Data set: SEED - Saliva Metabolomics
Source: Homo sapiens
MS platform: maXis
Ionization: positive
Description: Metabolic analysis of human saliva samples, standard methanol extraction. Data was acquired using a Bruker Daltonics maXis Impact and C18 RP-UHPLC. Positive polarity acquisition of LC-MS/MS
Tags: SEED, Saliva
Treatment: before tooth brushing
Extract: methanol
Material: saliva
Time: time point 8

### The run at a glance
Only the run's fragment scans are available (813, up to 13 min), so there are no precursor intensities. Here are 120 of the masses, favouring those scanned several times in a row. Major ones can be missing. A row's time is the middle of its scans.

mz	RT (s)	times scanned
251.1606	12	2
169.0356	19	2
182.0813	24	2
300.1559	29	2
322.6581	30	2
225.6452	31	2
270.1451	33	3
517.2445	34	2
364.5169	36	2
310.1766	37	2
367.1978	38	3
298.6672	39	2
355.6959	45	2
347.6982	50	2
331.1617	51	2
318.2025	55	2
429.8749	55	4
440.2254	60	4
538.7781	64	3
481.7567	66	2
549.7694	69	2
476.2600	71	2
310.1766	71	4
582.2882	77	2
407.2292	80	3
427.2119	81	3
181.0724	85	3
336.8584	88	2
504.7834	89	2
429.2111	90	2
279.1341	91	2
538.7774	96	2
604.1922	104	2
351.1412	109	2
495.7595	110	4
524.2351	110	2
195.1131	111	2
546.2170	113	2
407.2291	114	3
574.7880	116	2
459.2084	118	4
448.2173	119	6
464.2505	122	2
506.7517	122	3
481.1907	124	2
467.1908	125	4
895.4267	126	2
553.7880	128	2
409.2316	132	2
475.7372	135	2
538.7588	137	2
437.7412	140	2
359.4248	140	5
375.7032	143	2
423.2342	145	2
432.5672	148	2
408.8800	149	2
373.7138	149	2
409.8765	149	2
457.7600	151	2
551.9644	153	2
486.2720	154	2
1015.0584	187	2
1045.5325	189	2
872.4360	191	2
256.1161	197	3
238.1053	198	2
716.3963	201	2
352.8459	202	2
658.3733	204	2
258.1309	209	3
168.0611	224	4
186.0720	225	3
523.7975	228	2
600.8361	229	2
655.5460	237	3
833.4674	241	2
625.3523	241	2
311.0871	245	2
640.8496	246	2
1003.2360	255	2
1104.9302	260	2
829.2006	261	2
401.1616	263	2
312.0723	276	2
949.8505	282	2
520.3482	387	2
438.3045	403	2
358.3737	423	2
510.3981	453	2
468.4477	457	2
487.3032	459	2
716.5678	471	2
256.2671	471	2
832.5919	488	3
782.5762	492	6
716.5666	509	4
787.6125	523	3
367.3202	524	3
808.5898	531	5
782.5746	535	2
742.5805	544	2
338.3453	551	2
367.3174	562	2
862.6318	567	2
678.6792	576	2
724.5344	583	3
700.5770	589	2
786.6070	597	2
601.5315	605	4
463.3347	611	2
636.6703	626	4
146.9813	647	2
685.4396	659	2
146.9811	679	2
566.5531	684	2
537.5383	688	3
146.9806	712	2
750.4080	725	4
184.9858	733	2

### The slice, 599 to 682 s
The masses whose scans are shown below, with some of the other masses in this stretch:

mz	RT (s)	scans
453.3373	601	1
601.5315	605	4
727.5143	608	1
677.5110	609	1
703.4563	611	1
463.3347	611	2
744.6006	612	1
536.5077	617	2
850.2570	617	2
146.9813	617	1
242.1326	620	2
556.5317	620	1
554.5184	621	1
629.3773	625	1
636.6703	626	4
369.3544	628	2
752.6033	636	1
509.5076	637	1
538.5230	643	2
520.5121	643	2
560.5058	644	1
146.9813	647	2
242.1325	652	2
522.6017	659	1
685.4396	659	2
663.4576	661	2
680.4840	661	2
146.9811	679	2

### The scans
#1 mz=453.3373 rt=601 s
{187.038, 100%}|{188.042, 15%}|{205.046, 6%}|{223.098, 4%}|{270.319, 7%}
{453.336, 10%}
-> Ion formula probably C28H46NaO3+. Estimated probability 0.58.
Ranked candidates for C28H46O3 [M+Na]+: Cc1c(O)cc2c(c1C=O)OC(C)(CCCC(C)CCCC(C)CCCC(C)C)CC2 (0.11); Cc1cc(O)c(C=O)c2c1OC(C)(CCCC(C)CCCC(C)CCCC(C)C)CC2 (0.10); CC(=O)c1c(O)ccc2c1OC(C)(CCCC(C)CCCC(C)CCCC(C)C)CC2 (0.06); CC(=O)c1cc2c(cc1O)OC(C)(CCCC(C)CCCC(C)CCCC(C)C)CC2 (0.04); not listed (0.69)

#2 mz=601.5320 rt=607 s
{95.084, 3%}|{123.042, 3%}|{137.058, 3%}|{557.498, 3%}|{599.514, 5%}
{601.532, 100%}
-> Reads as inorganic or metal-containing ion. This scan alone may not settle the call. Estimated probability 0.78.

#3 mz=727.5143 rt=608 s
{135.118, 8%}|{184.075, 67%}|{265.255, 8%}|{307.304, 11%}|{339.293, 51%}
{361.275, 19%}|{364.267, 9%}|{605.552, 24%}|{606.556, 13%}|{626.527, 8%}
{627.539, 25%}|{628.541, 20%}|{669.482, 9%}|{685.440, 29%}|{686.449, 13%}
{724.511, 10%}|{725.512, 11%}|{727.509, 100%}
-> Low-mass fragments fit 135.118 C10H15+.

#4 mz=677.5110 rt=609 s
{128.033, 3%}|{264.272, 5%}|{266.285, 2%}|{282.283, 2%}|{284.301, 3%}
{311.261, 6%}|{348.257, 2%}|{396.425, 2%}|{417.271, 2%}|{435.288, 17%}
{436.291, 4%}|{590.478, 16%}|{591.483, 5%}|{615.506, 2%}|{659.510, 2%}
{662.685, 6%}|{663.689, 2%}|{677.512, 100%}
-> Ion formula probably C37H70N2NaO7+. Estimated probability 0.58.
Ranked candidates for C37H70N2O7 [M+Na]+: CC(C)CCCCCCCCCCCC(=O)OC(CCCCCCCCCCCC(C)C)CC(=O)NCC(=O)NC(CO)C(=O)O (0.40); not listed (0.60)

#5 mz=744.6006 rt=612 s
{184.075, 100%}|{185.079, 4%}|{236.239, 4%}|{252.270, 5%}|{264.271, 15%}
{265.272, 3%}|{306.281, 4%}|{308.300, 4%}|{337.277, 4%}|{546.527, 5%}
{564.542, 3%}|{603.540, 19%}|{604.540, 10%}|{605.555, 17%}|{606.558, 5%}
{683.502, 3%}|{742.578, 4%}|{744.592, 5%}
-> Formula candidates: C42H82NO9+ 0.70; C49H78NO4+ 0.10. Top candidate: [M+H]+ of C42H81NO9. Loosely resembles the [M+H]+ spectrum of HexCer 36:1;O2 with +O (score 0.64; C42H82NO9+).

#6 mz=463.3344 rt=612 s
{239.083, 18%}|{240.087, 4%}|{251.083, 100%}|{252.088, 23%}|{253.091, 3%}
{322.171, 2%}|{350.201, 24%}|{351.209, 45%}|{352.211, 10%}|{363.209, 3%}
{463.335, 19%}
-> Tentatively 1,4-bis(octylamino)anthracene-9,10-dione, CCCCCCCCNc1ccc(NCCCCCCCC)c2c1C(=O)c1ccccc1C2=O or a related isomer (C30H42N2O2, [M+H]+). Estimated probability 0.52. Class: Anthracenes.
Ranked candidates for C30H42N2O2 [M+H]+: 1,4-bis(octylamino)anthracene-9,10-dione, CCCCCCCCNc1ccc(NCCCCCCCC)c2c1C(=O)c1ccccc1C2=O (0.26); 1,4-bis(2-ethylhexylamino)anthracene-9,10-dione, CCCCC(CC)CNc1ccc(NCC(CC)CCCC)c2c1C(=O)c1ccccc1C2=O (0.26); not listed (0.48)

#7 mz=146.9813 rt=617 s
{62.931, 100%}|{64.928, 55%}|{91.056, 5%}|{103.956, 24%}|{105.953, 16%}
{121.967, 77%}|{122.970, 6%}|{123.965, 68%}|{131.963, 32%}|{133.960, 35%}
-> Reads as inorganic or metal-containing ion. Estimated probability 0.80.

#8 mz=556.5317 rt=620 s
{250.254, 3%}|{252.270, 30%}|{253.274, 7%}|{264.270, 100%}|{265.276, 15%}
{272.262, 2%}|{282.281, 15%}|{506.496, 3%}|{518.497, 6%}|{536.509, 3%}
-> A weak lead: Cer 34:0;O3, C34H69NO4, [M+H]+. Estimated probability 0.58.

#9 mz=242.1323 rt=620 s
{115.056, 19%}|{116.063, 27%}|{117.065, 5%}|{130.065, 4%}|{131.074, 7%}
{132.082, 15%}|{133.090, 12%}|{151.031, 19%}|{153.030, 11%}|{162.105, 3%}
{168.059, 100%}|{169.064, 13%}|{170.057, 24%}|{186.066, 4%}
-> [M+H]+ of C13H20ClNO; best candidate, uncertain: threo-Dihydrobupropion, CC(NC(C)(C)C)C(O)c1cccc(Cl)c1. Estimated probability 0.53. Class: Benzene and substituted derivatives.
Ranked candidates for C13H20ClNO [M+H]+: threo-Dihydrobupropion, CC(NC(C)(C)C)C(O)c1cccc(Cl)c1 (0.53); not listed (0.47)

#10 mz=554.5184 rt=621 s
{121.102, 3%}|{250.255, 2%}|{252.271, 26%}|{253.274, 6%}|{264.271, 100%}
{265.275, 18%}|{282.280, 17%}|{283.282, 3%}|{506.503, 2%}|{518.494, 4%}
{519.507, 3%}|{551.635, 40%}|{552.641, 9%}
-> A weak lead: Cer 34:1;O3, C34H67NO4, [M+H]+. Estimated probability 0.54.

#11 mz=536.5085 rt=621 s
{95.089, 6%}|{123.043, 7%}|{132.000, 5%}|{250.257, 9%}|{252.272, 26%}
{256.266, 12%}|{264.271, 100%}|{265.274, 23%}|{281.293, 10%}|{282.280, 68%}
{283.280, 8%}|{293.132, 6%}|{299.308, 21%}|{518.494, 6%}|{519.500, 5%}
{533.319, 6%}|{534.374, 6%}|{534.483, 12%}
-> A weak lead: Cer 34:2;O2, C34H65NO3, [M+H]+. This scan alone may not settle the call. Estimated probability 0.50.

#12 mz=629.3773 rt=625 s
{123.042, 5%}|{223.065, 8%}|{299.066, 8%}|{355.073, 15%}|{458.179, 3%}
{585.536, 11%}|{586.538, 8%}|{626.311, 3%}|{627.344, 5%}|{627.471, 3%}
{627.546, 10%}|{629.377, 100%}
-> Reads as siloxane background ion. Estimated probability 0.95.

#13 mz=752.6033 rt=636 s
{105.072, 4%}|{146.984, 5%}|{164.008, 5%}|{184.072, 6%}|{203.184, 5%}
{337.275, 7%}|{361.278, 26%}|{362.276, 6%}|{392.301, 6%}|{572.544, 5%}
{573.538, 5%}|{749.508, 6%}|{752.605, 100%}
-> Precursor loses C6H12O6 to 572.544. A weak lead: HexCer 36:0;O2, C42H83NO8, [M+Na]+. Another ion of the same compound would help confirm this. Estimated probability 0.59.

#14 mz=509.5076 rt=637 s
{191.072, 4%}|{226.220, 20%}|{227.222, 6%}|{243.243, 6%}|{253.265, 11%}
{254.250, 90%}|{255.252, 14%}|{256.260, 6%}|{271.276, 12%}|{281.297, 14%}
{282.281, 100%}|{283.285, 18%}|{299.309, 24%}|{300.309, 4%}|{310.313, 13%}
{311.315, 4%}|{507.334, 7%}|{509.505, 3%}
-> Tentatively N-[2-(tetradecanoylamino)ethyl]hexadecanamide, CCCCCCCCCCCCCCCC(=O)NCCNC(=O)CCCCCCCCCCCCC or a related isomer (C32H64N2O2, [M+H]+). Estimated probability 0.50. Class: Fatty Acyls.

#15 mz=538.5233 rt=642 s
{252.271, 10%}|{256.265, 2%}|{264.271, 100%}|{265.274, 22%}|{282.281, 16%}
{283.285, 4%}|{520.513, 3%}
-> Cer 18:1;O2/16:0, C34H67NO3, [M+H]+; ceramide by its class-specific fragments.

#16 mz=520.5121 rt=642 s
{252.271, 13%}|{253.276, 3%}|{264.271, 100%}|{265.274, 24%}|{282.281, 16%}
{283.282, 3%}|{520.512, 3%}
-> Elutes with scan 15, and the two masses fit one molecule, C34H67NO3, as [M+H]+ there and [M+H-H2O]+ here. Lipid: Cer 18:1;O2/16:0 (C34H67NO3, [M+H-H2O]+).

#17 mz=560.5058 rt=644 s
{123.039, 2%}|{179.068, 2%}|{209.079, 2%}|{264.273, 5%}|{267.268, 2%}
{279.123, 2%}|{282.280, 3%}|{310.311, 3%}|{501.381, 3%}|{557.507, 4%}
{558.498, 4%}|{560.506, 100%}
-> Appears at about the same time as scan 15, and the two masses fit one molecule, C34H67NO3, as [M+H]+ there and [M+Na]+ here. The ion is then C34H67NNaO3+.

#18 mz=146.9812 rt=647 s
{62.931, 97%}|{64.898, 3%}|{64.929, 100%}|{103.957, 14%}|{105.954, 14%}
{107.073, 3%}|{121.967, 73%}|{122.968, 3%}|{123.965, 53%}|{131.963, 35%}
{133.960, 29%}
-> Reads as inorganic or metal-containing ion. Estimated probability 0.80.

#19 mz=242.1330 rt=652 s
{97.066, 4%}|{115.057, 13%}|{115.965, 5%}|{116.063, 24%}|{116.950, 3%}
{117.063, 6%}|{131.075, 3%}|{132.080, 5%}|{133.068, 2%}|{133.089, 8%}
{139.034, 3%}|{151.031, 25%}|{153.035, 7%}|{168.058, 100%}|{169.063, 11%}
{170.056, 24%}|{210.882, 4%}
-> Likely threo-Dihydrobupropion, CC(NC(C)(C)C)C(O)c1cccc(Cl)c1 (C13H20ClNO, [M+H]+). Estimated probability 0.89. Class: Benzene and substituted derivatives. This scan alone may not settle the call.
Ranked candidates for C13H20ClNO [M+H]+: threo-Dihydrobupropion, CC(NC(C)(C)C)C(O)c1cccc(Cl)c1 (0.89); not listed (0.11)

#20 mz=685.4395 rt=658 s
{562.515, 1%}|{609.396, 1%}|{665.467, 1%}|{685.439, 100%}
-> Ion formula probably C42H63NaO4P+. Another ion of the same compound would help confirm this.

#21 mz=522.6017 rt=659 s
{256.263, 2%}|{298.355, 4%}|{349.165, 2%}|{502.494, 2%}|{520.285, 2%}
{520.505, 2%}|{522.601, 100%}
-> Ion formula probably C36H76N+. This scan alone may not settle the call.

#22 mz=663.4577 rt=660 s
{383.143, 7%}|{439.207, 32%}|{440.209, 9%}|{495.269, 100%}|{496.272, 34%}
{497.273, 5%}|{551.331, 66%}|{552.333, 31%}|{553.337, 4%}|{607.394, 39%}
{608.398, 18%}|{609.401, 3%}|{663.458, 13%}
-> Neutral formula C42H63O4P ([M+H]+); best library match Tris(2,4-di-tert-butylphenyl)phosphate, SMILES CC(C)(C)c1ccc(OP(=O)(Oc2ccc(C(C)(C)C)cc2C(C)(C)C)Oc2ccc(C(C)(C)C)cc2C(C)(C)C)c(C(C)(C)C)c1. Belongs to Organic acids and derivatives / Organic phosphoric acids and derivatives.

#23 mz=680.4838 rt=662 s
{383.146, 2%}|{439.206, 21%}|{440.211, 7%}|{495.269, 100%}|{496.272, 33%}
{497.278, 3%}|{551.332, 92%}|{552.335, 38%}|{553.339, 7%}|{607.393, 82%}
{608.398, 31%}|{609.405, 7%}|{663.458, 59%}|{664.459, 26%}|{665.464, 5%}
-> Comes out with scan 22, and the two masses fit one molecule, C42H63O4P, as [M+H]+ there and [M+NH4]+ here. Precursor loses NH3 to 663.458. Likely Tris(2,4-di-tert-butylphenyl)phosphate, CC(C)(C)c1ccc(OP(=O)(Oc2ccc(C(C)(C)C)cc2C(C)(C)C)Oc2ccc(C(C)(C)C)cc2C(C)(C)C)c(C(C)(C)C)c1 (C42H63O4P, [M+NH4]+). Estimated probability 0.80. Class: Organic phosphoric acids and derivatives.
Ranked candidates for C42H63O4P [M+NH4]+: Tris(2,4-di-tert-butylphenyl)phosphate, CC(C)(C)c1ccc(OP(=O)(Oc2ccc(C(C)(C)C)cc2C(C)(C)C)Oc2ccc(C(C)(C)C)cc2C(C)(C)C)c(C(C)(C)C)c1 (0.80); not listed (0.20)

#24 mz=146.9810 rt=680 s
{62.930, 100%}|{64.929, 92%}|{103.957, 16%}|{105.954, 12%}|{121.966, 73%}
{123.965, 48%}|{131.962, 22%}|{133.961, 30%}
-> Reads as inorganic or metal-containing ion. Estimated probability 0.80.

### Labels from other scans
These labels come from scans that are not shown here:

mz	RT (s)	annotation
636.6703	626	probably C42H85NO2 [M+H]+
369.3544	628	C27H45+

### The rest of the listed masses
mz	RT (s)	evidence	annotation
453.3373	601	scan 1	tentatively C28H46NaO3+
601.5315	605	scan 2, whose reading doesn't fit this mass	not assigned
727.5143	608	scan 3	not assigned
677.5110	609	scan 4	tentatively C37H70N2NaO7+
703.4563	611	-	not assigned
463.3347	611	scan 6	tentatively 1,4-bis(octylamino)anthracene-9,10-dione or an isomer, C30H42N2O2 [M+H]+, usually a lab contaminant
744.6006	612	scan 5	not assigned
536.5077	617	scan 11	tentatively Cer 34:2;O2, C34H65NO3 [M+H]+
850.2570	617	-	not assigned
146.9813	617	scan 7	probably an inorganic or metal-containing ion
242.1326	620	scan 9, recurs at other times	tentatively threo-Dihydrobupropion, C13H20ClNO [M+H]+ (perhaps background, or a peak's tail)
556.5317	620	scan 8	tentatively Cer 34:0;O3, C34H69NO4 [M+H]+
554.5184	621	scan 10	tentatively Cer 34:1;O3, C34H67NO4 [M+H]+
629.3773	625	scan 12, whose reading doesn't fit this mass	not assigned
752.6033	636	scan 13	tentatively HexCer 36:0;O2, C42H83NO8 [M+Na]+
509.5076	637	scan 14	tentatively N-[2-(tetradecanoylamino)ethyl]hexadecanamide or an isomer, C32H64N2O2 [M+H]+, usually a lab contaminant
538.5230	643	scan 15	Cer 18:1;O2/16:0, C34H67NO3 [M+H]+
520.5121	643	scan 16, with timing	probably [M+H-H2O]+ of the molecule that gives 538.5230 (Cer 18:1;O2/16:0)
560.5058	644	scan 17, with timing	probably [M+Na]+ of the molecule that gives 538.5230 (Cer 18:1;O2/16:0)
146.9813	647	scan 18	probably an inorganic or metal-containing ion
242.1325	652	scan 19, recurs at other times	likely threo-Dihydrobupropion, C13H20ClNO [M+H]+ (perhaps background, or a peak's tail)
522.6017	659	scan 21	tentatively C36H76N+
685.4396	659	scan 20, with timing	probably [M+Na]+ of the molecule that gives 663.4576 (putatively Tris(2,4-di-tert-butylphenyl)phosphate), usually a lab contaminant
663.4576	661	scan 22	putatively Tris(2,4-di-tert-butylphenyl)phosphate, C42H63O4P [M+H]+, usually a lab contaminant
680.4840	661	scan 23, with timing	probably [M+NH4]+ of the molecule that gives 663.4576 (putatively Tris(2,4-di-tert-butylphenyl)phosphate), usually a lab contaminant
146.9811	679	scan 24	probably an inorganic or metal-containing ion

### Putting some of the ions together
- At 643 s, 3 masses probably come from one molecule, Cer 18:1;O2/16:0 (C34H67NO3): 538.5230 [M+H]+, 560.5058 [M+Na]+ and 520.5121 [M+H-H2O]+.
- At 661 s, 3 masses probably come from one molecule, putatively Tris(2,4-di-tert-butylphenyl)phosphate (C42H63O4P), usually a lab contaminant: 663.4576 [M+H]+, 685.4396 [M+Na]+ and 680.4840 [M+NH4]+.